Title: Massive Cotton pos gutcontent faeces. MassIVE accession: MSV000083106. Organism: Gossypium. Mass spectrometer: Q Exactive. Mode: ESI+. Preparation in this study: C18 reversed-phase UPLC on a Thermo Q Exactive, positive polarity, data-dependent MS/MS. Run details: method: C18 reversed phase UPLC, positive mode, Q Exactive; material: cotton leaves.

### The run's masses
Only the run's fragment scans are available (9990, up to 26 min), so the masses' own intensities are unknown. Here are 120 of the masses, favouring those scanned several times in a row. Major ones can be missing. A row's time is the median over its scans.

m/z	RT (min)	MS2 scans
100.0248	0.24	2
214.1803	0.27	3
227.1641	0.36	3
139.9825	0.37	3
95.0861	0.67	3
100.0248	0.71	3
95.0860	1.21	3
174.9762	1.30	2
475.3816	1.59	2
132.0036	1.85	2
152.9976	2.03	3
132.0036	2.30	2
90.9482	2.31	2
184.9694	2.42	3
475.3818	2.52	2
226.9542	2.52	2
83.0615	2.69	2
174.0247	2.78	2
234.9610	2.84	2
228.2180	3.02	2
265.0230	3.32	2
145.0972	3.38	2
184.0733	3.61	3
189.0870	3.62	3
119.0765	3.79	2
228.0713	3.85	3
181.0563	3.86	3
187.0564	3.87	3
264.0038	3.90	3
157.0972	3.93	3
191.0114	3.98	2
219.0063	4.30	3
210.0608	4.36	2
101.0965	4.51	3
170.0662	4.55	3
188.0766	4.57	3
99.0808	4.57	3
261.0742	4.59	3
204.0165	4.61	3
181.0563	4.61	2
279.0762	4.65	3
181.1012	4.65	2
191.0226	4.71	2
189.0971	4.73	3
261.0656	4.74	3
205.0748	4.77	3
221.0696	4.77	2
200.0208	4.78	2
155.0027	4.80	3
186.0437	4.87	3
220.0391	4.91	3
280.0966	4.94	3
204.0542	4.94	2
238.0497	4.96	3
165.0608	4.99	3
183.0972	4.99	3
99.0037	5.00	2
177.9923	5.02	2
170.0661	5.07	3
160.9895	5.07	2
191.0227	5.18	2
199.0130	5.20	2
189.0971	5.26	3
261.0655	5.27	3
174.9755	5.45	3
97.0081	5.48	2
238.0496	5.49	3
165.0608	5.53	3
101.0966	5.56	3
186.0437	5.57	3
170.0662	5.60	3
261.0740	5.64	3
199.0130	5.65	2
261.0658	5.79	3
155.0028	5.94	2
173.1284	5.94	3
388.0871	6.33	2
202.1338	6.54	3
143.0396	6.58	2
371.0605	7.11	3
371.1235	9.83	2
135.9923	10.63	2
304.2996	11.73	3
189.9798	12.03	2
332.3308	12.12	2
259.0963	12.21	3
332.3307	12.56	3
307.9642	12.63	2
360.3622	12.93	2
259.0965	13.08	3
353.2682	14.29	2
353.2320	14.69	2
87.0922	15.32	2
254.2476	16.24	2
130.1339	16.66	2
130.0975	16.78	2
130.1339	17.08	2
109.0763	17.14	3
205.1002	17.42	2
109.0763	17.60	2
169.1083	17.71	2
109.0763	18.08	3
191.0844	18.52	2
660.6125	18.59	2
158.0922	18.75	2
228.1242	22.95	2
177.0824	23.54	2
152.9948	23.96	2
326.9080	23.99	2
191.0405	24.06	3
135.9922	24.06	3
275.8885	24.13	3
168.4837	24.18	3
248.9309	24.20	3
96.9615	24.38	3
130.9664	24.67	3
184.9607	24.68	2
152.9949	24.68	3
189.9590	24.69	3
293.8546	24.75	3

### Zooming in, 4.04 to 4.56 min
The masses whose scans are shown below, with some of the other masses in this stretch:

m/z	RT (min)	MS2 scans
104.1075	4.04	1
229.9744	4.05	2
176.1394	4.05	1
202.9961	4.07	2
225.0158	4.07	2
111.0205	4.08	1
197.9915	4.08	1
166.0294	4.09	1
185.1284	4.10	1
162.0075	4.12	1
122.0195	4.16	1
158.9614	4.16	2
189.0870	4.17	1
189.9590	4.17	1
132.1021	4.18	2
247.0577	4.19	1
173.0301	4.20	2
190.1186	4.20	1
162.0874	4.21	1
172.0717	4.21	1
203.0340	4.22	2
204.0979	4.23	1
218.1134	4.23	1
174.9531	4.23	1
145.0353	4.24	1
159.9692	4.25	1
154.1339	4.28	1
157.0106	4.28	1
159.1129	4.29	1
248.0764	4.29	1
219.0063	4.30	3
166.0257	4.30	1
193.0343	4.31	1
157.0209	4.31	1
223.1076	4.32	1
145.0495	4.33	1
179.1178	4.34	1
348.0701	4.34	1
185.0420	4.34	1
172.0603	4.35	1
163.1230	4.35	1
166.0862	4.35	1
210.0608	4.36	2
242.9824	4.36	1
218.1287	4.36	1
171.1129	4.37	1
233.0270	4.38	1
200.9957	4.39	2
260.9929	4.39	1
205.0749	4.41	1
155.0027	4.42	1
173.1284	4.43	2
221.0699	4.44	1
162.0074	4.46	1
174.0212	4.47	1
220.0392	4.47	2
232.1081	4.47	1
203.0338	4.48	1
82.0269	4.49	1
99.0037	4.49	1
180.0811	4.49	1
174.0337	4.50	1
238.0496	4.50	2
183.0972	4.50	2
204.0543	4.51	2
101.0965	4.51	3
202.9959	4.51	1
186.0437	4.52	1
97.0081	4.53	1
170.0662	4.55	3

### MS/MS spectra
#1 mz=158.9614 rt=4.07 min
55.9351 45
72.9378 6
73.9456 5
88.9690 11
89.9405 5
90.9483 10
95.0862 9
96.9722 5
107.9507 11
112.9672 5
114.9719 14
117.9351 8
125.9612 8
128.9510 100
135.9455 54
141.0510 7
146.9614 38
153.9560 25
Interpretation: Likely salt cluster ion. Confidence 0.80.

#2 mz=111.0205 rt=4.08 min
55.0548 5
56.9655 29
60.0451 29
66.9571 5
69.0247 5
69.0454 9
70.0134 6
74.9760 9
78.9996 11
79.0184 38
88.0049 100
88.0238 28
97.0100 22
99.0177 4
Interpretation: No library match. No confident formula.

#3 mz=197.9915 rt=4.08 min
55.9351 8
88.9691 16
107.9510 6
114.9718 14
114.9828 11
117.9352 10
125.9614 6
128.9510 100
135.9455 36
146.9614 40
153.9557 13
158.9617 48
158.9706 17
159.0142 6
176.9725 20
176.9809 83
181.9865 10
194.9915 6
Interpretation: Likely inorganic or metal-containing ion. Confidence 0.80.

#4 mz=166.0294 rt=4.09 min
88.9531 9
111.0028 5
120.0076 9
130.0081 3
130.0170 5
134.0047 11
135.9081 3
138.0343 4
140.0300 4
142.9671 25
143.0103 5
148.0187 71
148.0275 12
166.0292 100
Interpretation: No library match. No confident formula. Mass differences fit H2O to 148.0187, CH4O to 134.0047.

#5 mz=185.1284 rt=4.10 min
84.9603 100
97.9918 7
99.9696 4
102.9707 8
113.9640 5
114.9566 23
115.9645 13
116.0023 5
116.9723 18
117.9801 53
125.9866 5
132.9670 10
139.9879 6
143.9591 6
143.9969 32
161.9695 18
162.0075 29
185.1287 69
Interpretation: Composition C9H17N2O2+; not identified further. This ion alone may not settle the call. Some main peaks are unassigned, so the spectrum may be mixed.

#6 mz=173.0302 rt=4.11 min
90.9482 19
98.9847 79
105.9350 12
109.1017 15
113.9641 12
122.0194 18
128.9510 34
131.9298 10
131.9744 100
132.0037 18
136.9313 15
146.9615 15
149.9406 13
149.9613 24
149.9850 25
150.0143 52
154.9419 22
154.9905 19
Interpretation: Likely inorganic or metal-containing ion. Confidence 0.80.

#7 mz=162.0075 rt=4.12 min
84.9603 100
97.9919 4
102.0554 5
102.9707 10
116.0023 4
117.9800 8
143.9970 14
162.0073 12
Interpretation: Likely inorganic or metal-containing ion. Confidence 0.80.

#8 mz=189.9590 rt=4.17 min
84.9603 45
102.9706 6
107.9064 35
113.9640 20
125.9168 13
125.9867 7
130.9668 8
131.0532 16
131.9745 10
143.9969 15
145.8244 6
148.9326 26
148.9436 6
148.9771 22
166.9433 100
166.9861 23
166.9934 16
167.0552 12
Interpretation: Likely inorganic or metal-containing ion. Confidence 0.80.

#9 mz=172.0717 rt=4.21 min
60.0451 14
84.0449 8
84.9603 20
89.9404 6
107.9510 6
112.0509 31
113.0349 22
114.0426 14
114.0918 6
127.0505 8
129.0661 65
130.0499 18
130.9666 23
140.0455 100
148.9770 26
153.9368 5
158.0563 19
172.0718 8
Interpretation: Ion C6H10N3O3+, likely [M+H]+ of C6H9N3O3; structure open. Confidence 0.74.
Annotated peaks:
172.0718 C6H10N3O3+ precursor
158.0563 C5H8N3O3+ (loss of CH2)
140.0455 C5H6N3O2+ (loss of CH4O)
130.0499 C5H8NO3+ (loss of CH2N2)
129.0661 C5H9N2O2+ (loss of HNCO)
127.0505 C5H7N2O2+ (loss of CH3NO)
113.0349 C4H5N2O2+ (loss of C2H5NO)
112.0509 C4H6N3O+ (loss of C2H4O2)
84.0449 C4H6NO+ (loss of C2H4N2O2)
60.0451 C2H6NO+

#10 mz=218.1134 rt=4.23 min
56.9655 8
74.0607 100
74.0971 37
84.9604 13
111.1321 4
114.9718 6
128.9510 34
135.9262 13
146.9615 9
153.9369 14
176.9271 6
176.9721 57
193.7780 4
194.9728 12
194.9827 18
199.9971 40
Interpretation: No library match. No confident formula. Fragments with one fitting formula: 74.0971 C4H12N+, 74.0607 C3H8NO+.

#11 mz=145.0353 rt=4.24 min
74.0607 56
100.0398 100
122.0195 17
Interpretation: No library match. No confident formula. Fragments with one fitting formula: 74.0607 C3H8NO+.

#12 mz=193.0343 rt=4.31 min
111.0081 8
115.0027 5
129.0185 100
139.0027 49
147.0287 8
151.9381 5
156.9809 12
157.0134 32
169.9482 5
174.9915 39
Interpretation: [M+H]+ of C6H8O7; best candidate, uncertain: Citric acid, O=C(O)CC(O)(CC(=O)O)C(=O)O. Confidence 0.70. Class: Carboxylic acids and derivatives.
Annotated peaks:
157.0134 C6H5O5+ (loss of 2 H2O)
147.0287 C5H7O5+ (loss of CH2O2)
129.0185 C5H5O4+ (loss of CH2O2 + H2O)
115.0027 C4H3O4+ (loss of C2H6O3)
111.0081 C5H3O3+
Possible structures for C6H8O7 [M+H]+ (probability):
Citric acid, O=C(O)CC(O)(CC(=O)O)C(=O)O, p=0.70
other, p=0.30

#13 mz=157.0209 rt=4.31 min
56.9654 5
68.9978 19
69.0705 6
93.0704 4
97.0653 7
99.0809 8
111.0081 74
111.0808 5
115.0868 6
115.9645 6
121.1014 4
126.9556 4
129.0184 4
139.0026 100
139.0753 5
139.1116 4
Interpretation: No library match. No confident formula.

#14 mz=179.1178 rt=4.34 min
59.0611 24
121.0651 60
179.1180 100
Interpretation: Composition C10H15N2O+; not identified further. Confidence 0.99.
Annotated peaks:
179.1180 C10H15N2O+ precursor
121.0651 C8H9O+ (loss of C2H6N2)
59.0611 C2H7N2+

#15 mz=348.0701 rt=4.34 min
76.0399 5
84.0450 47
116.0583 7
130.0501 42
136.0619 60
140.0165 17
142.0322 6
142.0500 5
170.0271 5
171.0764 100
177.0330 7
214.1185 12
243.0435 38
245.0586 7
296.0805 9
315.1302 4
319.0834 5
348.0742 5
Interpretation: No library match. Formula candidates: C10H15N5O7P+ 0.51. If right, neutral C10H14N5O7P, [M+H]+. Assuming C10H15N5O7P+: fragment formulas: 171.0764 C7H11N2O3+, 142.0500 C6H8NO3+, 136.0619 C5H6N5+, 130.0501 C5H8NO3+, 84.0450 C4H6NO+, 76.0399 C2H6NO2+.

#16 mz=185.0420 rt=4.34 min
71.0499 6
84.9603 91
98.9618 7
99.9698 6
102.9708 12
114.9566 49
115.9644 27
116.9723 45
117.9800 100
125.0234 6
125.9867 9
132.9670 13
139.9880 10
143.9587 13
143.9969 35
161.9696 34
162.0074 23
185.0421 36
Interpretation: Likely inorganic or metal-containing ion. Confidence 0.80.

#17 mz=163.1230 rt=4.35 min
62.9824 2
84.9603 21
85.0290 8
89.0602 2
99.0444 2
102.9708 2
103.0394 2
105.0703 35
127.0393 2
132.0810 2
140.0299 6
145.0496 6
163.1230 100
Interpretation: Ion C10H15N2+, likely [M+H]+ of C10H14N2; structure open.

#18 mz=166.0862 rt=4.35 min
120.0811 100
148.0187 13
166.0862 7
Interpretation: Ion C9H12NO2+, likely [M+H]+ of C9H11NO2; structure open. Confidence 0.98. Class: Carboxylic acids and derivatives.
Annotated peaks:
166.0862 C9H12NO2+ precursor
120.0811 C8H10N+ (loss of CH2O2)
Possible structures for C9H11NO2 [M+H]+ (probability):
Phenylalanine, NC(Cc1ccccc1)C(=O)O, p=0.46
other, p=0.54

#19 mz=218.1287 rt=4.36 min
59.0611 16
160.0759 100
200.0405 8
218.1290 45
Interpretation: Ion C12H16N3O+, likely [M+H]+ of C12H15N3O; structure open. Confidence 0.73.
Annotated peaks:
218.1290 C12H16N3O+ precursor
160.0759 C10H10NO+ (loss of C2H6N2)
59.0611 C2H7N2+

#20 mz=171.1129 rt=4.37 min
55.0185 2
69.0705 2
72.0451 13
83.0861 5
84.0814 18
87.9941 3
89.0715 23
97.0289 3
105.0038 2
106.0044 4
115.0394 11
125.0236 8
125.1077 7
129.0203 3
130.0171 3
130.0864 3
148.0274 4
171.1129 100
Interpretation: Composition C8H15N2O2+; not identified further. Confidence 0.99.
Annotated peaks:
171.1129 C8H15N2O2+ precursor
130.0864 C6H12NO2+ (loss of C2H3N)
125.1077 C7H13N2+ (loss of CH2O2)
97.0289 C5H5O2+ (loss of C3H10N2)
89.0715 C3H9N2O+ (loss of C5H6O)
84.0814 C5H10N+ (loss of C3H5NO2)
83.0861 C6H11+ (loss of C2H4N2O2)
72.0451 C3H6NO+ (loss of C5H9NO)
69.0705 C5H9+
55.0185 C3H3O+

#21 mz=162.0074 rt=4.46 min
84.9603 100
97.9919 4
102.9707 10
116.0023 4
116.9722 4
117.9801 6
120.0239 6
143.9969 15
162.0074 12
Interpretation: Likely inorganic or metal-containing ion. Confidence 0.80.

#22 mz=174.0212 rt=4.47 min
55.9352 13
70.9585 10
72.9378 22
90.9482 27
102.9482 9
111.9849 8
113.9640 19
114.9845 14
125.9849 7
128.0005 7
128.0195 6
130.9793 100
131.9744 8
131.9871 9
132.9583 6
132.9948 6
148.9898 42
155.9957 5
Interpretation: Likely inorganic or metal-containing ion. Confidence 0.80.

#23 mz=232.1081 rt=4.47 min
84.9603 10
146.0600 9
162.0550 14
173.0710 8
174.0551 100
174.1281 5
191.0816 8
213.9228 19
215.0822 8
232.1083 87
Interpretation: Tentative composition C12H14N3O2+. This spectrum alone may not be enough to confirm it. Confidence 0.84.
Annotated peaks:
232.1083 C12H14N3O2+ precursor
215.0822 C12H11N2O2+ (loss of NH3)
191.0816 C10H11N2O2+ (loss of C2H3N)
174.0551 C10H8NO2+ (loss of C2H6N2)
173.0710 C10H9N2O+ (loss of C2H5NO)
162.0550 C9H8NO2+ (loss of C3H6N2)
146.0600 C9H8NO+ (loss of C3H6N2O)

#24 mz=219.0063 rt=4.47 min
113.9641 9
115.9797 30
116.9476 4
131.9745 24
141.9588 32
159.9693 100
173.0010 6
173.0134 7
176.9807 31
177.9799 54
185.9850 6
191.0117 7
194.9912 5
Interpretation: Likely inorganic or metal-containing ion. Confidence 0.80.

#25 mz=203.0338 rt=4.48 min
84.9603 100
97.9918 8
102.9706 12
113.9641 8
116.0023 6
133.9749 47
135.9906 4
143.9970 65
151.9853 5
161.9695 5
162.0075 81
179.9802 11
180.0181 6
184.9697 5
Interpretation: Likely inorganic or metal-containing ion. Confidence 0.80.

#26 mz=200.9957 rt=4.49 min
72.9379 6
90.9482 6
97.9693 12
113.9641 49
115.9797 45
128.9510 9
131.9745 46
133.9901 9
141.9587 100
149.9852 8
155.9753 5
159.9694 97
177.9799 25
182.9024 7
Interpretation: Likely inorganic or metal-containing ion. Confidence 0.80.

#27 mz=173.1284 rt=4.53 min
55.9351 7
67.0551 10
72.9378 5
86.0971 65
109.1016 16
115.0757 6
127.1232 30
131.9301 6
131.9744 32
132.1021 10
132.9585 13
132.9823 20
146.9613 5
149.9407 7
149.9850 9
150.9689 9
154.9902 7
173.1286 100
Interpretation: Composition C8H17N2O2+; not identified further. A better scan would help confirm this.

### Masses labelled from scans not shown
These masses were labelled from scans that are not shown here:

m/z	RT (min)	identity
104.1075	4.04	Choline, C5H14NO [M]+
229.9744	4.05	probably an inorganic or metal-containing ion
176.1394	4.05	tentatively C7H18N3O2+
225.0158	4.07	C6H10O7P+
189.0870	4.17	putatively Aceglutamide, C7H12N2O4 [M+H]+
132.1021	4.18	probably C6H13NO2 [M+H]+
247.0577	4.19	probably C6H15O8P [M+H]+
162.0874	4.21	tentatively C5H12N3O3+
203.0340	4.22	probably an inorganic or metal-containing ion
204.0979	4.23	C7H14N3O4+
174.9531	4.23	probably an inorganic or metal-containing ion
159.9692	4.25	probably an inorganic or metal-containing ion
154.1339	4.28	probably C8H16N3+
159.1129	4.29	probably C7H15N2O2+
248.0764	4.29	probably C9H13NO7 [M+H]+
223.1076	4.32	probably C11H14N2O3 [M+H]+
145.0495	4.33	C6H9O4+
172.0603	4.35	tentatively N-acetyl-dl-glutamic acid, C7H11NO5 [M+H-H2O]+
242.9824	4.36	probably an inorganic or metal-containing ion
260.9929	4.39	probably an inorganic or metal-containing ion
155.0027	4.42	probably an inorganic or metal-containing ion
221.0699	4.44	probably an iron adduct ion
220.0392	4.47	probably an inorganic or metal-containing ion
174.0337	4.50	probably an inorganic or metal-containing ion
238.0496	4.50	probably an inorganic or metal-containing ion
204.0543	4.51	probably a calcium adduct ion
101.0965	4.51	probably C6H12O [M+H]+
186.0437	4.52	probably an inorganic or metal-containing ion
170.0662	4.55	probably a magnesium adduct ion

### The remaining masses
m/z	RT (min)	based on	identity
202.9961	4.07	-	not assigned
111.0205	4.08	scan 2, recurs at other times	not assigned (perhaps background, or a peak's tail)
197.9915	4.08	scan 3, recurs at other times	probably an inorganic or metal-containing ion (perhaps background, or a peak's tail)
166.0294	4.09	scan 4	not assigned
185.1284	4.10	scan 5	probably C9H17N2O2+ (the spectrum may be mixed)
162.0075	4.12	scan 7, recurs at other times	probably an inorganic or metal-containing ion (perhaps background, or a peak's tail)
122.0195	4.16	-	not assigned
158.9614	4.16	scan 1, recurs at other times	probably a salt cluster ion (perhaps background, or a peak's tail)
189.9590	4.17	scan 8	probably an inorganic or metal-containing ion
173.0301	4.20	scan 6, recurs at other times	probably an inorganic or metal-containing ion (perhaps background, or a peak's tail)
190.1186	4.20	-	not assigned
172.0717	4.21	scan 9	probably C6H9N3O3 [M+H]+
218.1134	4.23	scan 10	not assigned
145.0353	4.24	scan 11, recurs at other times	not assigned (perhaps background, or a peak's tail)
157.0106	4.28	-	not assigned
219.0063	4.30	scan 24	probably an inorganic or metal-containing ion
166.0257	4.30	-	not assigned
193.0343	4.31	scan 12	tentatively Citric acid, C6H8O7 [M+H]+
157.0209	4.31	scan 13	not assigned
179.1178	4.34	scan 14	C10H15N2O+
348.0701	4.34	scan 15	not assigned
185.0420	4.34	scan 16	probably an inorganic or metal-containing ion
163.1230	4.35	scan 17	probably C10H14N2 [M+H]+
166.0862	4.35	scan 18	probably C9H11NO2 [M+H]+
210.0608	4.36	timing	probably [M+NH4]+ of the molecule that gives 193.0343 (tentatively Citric acid)
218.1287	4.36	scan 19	probably C12H15N3O [M+H]+
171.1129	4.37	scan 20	C8H15N2O2+
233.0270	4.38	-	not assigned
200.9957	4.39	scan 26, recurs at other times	probably an inorganic or metal-containing ion (perhaps background, or a peak's tail)
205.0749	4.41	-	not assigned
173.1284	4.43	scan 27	probably C8H17N2O2+
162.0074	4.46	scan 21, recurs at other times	probably an inorganic or metal-containing ion (perhaps background, or a peak's tail)
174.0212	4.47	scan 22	probably an inorganic or metal-containing ion
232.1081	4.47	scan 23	tentatively C12H14N3O2+
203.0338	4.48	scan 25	probably an inorganic or metal-containing ion
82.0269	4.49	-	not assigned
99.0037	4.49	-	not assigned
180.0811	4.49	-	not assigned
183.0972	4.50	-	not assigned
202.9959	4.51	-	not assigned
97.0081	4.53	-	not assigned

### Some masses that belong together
- At 4.31 min, 2 masses probably come from one molecule, tentatively Citric acid (C6H8O7): 193.0343 [M+H]+ and 210.0608 [M+NH4]+.